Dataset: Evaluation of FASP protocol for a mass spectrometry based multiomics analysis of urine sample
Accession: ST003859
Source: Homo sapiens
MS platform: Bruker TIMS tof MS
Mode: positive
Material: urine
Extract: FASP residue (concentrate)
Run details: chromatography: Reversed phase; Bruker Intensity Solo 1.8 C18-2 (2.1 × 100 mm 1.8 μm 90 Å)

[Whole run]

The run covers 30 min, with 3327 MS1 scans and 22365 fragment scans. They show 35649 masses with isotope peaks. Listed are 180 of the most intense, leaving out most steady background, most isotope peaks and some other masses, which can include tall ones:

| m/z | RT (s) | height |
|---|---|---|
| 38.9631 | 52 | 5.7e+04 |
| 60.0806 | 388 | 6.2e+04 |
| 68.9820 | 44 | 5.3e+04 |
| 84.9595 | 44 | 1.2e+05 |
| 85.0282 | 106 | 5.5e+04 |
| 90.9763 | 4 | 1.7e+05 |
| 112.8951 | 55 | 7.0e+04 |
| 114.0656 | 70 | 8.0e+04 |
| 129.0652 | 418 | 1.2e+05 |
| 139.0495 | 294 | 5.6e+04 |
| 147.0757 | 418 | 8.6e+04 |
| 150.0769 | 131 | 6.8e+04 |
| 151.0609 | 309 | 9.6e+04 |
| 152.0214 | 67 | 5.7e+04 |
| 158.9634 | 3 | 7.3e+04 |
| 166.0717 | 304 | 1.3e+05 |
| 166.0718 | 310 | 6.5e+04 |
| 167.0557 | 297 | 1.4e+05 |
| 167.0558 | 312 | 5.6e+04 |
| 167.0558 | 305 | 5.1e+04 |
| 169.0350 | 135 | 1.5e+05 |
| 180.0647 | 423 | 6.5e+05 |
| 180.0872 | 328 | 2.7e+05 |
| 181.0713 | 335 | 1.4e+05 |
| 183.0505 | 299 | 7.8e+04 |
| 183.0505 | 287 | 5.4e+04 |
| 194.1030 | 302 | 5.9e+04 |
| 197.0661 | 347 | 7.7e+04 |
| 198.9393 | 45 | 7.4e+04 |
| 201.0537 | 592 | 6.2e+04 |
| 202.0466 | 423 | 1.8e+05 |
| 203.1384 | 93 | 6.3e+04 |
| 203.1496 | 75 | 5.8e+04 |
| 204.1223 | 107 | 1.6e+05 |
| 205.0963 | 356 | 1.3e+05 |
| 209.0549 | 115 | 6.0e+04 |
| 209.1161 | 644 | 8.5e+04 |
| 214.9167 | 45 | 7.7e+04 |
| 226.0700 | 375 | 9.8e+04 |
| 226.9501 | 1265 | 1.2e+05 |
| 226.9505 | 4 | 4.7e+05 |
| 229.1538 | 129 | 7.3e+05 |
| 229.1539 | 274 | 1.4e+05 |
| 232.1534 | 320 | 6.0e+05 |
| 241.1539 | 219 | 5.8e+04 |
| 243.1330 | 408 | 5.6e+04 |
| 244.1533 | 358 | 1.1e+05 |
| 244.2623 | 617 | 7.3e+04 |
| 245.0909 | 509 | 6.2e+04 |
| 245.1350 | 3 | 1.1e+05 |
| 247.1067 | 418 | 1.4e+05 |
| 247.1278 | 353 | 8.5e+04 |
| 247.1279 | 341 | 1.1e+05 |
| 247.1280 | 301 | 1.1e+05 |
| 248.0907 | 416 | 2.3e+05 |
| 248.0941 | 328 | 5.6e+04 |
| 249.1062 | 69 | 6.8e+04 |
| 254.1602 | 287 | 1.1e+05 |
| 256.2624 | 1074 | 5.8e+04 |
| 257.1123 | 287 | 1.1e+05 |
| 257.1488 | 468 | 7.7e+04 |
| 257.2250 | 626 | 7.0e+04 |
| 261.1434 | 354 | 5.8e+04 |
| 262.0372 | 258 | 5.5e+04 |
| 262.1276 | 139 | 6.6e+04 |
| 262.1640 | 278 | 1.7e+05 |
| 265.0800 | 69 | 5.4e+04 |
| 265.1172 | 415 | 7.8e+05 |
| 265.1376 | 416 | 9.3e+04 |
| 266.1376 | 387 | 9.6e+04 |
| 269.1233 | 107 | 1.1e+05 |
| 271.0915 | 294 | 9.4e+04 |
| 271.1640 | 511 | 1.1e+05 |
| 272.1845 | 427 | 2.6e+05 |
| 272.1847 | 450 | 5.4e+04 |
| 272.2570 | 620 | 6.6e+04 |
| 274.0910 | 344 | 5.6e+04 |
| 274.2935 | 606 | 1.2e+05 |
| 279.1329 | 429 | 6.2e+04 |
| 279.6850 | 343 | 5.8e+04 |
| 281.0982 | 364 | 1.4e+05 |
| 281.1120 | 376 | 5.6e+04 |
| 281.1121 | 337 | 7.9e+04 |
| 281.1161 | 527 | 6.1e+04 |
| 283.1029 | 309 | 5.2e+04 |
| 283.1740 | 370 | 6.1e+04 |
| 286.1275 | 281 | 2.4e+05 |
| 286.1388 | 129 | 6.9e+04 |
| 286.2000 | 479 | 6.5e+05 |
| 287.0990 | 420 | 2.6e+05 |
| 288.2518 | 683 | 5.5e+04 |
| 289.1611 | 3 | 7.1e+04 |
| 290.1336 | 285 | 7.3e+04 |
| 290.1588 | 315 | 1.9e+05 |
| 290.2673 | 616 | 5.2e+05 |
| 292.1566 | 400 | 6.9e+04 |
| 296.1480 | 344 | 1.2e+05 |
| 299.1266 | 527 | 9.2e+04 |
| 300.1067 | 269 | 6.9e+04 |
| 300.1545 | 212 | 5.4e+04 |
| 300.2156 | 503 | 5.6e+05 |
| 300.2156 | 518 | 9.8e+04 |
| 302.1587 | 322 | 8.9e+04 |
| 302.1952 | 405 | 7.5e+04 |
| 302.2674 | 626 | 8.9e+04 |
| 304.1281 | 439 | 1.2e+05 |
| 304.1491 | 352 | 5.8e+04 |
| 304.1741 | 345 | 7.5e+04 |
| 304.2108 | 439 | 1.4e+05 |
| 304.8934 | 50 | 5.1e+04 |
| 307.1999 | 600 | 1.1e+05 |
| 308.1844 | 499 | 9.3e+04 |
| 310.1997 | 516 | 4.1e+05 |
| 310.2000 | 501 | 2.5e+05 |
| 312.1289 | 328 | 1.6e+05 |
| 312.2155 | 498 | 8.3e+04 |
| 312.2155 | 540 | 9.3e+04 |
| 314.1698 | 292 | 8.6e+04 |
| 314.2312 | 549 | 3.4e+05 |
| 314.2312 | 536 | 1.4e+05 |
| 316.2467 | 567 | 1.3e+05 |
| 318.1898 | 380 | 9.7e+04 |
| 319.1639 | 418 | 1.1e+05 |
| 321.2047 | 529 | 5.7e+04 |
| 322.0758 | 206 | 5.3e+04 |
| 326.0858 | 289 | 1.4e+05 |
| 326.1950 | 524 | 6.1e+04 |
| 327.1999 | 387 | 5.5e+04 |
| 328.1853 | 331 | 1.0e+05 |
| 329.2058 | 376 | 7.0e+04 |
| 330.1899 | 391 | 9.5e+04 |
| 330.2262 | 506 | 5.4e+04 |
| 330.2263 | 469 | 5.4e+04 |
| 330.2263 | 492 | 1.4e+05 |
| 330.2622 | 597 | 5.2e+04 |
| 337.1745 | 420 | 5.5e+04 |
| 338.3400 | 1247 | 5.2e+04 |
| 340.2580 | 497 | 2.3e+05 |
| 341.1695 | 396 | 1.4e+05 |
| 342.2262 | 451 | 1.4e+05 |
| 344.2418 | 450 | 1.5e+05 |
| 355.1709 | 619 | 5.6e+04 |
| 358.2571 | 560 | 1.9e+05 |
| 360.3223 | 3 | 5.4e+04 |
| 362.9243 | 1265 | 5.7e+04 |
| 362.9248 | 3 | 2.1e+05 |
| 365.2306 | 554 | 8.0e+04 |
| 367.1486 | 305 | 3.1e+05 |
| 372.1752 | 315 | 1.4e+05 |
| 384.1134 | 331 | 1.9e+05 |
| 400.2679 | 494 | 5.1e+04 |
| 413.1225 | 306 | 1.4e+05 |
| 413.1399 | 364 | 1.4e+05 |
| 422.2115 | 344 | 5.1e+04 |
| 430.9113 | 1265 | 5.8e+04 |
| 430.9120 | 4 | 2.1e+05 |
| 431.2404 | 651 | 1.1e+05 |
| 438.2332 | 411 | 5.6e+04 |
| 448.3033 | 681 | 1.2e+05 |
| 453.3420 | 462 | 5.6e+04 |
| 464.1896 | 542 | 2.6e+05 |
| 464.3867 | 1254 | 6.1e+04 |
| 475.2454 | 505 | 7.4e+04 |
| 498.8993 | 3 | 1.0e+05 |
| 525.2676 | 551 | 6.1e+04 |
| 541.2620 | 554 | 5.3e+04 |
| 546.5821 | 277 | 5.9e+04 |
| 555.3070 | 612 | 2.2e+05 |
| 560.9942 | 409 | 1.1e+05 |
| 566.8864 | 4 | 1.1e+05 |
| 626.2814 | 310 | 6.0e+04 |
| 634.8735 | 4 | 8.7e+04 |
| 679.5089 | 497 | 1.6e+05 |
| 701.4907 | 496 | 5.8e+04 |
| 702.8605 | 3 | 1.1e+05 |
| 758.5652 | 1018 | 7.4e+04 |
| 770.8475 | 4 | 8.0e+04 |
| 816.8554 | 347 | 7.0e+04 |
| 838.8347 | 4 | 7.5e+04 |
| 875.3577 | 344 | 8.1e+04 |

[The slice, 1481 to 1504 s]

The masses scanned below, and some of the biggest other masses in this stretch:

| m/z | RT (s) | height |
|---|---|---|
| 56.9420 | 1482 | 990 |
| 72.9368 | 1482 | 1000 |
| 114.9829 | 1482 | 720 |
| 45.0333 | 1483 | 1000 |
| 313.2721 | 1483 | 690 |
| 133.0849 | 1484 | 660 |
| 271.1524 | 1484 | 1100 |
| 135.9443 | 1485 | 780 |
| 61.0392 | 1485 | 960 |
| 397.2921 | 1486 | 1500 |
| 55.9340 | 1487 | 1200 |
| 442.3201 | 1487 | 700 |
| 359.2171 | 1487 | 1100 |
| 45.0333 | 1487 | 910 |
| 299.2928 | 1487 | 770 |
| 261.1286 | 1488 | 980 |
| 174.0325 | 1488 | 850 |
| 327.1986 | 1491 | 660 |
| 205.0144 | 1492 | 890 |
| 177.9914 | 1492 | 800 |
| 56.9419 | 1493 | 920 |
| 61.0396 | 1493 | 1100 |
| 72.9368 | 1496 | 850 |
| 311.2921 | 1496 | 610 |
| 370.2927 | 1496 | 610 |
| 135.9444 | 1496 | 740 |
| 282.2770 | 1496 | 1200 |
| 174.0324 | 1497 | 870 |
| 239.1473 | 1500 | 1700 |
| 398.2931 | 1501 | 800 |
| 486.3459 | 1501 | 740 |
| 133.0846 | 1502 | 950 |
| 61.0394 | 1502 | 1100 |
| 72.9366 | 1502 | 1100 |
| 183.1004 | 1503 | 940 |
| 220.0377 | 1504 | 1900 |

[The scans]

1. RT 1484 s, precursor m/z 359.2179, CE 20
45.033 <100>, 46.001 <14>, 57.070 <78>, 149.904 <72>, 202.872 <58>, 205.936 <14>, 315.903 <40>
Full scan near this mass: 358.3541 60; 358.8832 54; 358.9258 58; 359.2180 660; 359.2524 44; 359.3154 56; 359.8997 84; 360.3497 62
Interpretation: Tentative composition C20H32NaO4+. This scan alone may not settle the call. Much of the strong signal is not assigned to this ion.

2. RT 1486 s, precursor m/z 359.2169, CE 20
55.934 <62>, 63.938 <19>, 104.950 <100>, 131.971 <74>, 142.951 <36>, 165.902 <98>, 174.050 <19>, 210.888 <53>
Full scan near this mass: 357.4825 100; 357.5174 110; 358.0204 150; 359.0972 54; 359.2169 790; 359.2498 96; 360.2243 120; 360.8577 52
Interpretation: Tentative composition C20H32NaO4+. This scan alone may not settle the call. Much of the strong signal is not assigned to this ion.

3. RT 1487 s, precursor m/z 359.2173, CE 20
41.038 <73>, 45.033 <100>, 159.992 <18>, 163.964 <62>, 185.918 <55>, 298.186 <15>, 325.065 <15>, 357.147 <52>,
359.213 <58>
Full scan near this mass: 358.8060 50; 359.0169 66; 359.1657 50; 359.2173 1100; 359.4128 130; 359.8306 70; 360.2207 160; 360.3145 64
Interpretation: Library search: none. No confident formula. By mass alone: 45.033 C2H5O+, 41.038 C3H5+.

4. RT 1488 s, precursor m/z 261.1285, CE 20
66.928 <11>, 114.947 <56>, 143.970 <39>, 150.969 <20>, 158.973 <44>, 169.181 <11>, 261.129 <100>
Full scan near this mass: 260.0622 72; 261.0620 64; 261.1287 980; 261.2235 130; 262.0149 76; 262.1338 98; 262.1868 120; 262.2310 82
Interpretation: Tentative composition C10H22NaO6+. This ion alone may not settle the call. Much of the strong signal is not assigned to this ion.

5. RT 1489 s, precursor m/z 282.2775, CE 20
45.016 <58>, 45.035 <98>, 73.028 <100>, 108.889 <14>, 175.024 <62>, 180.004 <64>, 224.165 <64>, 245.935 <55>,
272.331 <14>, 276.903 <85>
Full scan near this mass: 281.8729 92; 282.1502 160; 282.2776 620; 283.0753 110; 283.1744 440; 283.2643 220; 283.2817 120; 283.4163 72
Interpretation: Tentative composition C18H36NO+. Much of the strong signal is not assigned to this ion.

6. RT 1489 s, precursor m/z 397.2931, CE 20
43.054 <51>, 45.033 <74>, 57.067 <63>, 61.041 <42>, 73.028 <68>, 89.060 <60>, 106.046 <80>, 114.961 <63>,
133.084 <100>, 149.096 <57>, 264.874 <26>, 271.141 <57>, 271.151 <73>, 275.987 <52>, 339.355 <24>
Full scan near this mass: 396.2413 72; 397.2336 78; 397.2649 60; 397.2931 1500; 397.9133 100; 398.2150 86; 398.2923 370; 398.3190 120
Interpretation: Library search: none. No confident formula. By mass alone: 149.096 C10H13O+, 73.028 C3H5O2+, 45.033 C2H5O+, 43.054 C3H7+.

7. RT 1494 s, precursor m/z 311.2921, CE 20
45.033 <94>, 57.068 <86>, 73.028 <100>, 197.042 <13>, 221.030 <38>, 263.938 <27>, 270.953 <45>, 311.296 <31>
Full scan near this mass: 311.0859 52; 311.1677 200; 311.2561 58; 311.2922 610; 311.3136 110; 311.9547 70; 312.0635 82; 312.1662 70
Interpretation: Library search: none. No confident formula. By mass alone: 73.028 C3H5O2+, 45.033 C2H5O+. The spectrum may be mixed.

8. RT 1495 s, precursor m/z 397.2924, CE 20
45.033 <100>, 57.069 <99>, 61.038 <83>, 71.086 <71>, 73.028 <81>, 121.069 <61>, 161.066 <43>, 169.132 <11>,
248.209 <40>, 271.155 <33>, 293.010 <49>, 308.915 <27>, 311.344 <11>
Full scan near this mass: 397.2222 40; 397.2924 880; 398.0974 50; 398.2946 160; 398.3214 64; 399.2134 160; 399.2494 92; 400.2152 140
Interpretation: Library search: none. No confident formula. By mass alone: 73.028 C3H5O2+, 45.033 C2H5O+.

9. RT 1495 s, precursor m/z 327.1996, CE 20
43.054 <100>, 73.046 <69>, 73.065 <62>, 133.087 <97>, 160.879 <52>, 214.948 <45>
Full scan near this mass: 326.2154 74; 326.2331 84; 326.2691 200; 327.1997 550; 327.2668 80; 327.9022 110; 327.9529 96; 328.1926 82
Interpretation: Tentatively heptaethylene glycol, OCCOCCOCCOCCOCCOCCOCCO (C14H30O8, [M+H]+). The spectrum may be mixed.

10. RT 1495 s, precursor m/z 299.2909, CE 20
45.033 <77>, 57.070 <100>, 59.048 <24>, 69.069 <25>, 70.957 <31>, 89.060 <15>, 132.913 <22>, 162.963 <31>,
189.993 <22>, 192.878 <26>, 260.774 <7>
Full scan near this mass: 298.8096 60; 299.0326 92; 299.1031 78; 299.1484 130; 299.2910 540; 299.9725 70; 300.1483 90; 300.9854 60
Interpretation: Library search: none. No confident formula. By mass alone: 89.060 C4H9O2+, 59.048 C3H7O+, 57.070 C4H9+.

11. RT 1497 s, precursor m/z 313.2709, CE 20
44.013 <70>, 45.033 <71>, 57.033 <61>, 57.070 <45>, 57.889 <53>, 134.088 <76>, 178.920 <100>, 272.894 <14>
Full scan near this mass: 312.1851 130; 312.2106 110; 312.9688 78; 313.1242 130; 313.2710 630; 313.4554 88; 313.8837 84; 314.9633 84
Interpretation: Tentative composition C19H37O3+. This scan alone may not settle the call. Much of the strong signal is not assigned to this ion.

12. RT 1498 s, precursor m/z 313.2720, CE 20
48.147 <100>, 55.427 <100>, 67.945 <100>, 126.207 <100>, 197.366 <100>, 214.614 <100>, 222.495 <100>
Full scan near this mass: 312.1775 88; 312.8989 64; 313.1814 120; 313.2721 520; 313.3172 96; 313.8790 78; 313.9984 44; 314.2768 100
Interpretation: Tentative composition C19H37O3+. This scan alone may not settle the call. Much of the strong signal is not assigned to this ion.

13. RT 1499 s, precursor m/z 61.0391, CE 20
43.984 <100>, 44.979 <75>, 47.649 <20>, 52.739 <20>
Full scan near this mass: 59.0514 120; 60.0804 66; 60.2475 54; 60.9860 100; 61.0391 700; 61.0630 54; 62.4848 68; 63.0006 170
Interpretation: Tentative composition CH5N2O+. Much of the strong signal is not assigned to this ion.

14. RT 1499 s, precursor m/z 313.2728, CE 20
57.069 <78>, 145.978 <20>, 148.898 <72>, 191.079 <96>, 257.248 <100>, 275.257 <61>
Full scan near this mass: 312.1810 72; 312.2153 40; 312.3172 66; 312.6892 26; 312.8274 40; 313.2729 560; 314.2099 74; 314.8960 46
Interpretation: Tentative composition C19H37O3+.

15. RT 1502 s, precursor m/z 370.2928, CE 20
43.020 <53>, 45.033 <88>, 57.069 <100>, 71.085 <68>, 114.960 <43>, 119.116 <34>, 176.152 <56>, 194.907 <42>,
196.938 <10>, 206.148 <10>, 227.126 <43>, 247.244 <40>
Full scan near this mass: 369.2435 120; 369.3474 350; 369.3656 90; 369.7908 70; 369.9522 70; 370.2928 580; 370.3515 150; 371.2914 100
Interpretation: Tentative composition C21H40NO4+. Estimated probability 0.68.
Assigned peaks:
- 227.126 C12H19O4+
- 71.085 C5H11+
- 57.069 C4H9+
- 45.033 C2H5O+

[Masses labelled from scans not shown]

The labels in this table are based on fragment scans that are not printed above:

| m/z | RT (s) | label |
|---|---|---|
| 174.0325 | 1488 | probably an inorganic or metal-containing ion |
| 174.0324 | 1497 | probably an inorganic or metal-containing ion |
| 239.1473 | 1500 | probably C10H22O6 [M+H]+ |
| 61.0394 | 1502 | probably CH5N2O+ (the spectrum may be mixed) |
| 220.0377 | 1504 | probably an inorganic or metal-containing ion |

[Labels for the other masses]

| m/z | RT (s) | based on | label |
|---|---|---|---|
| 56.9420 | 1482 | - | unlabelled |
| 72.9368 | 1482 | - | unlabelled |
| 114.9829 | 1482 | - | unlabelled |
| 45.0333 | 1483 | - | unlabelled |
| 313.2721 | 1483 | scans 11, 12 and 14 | tentatively C19H37O3+ (the spectrum may be mixed) |
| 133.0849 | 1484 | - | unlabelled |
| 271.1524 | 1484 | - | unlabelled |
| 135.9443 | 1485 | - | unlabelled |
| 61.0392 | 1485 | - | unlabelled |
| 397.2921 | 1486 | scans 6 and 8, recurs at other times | unlabelled (perhaps background, or a peak's tail) |
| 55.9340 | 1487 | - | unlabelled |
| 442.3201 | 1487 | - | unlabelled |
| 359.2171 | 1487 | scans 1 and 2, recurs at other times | tentatively C20H32NaO4+ (the spectrum may be mixed) (perhaps background, or a peak's tail) |
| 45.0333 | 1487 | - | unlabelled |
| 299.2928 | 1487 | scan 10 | unlabelled |
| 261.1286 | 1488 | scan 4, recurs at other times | tentatively C10H22NaO6+ (the spectrum may be mixed) (perhaps background, or a peak's tail) |
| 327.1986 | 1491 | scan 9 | tentatively heptaethylene glycol, C14H30O8 [M+H]+ (the spectrum may be mixed), usually a lab contaminant |
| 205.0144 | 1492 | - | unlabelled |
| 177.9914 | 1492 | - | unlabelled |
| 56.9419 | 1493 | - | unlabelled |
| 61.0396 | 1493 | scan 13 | tentatively CH5N2O+ (the spectrum may be mixed) |
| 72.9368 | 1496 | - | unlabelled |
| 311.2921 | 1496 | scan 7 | unlabelled |
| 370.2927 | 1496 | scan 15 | tentatively C21H40NO4+ |
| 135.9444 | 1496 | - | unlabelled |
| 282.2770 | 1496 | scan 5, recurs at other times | tentatively C18H36NO+ (the spectrum may be mixed) (perhaps background, or a peak's tail) |
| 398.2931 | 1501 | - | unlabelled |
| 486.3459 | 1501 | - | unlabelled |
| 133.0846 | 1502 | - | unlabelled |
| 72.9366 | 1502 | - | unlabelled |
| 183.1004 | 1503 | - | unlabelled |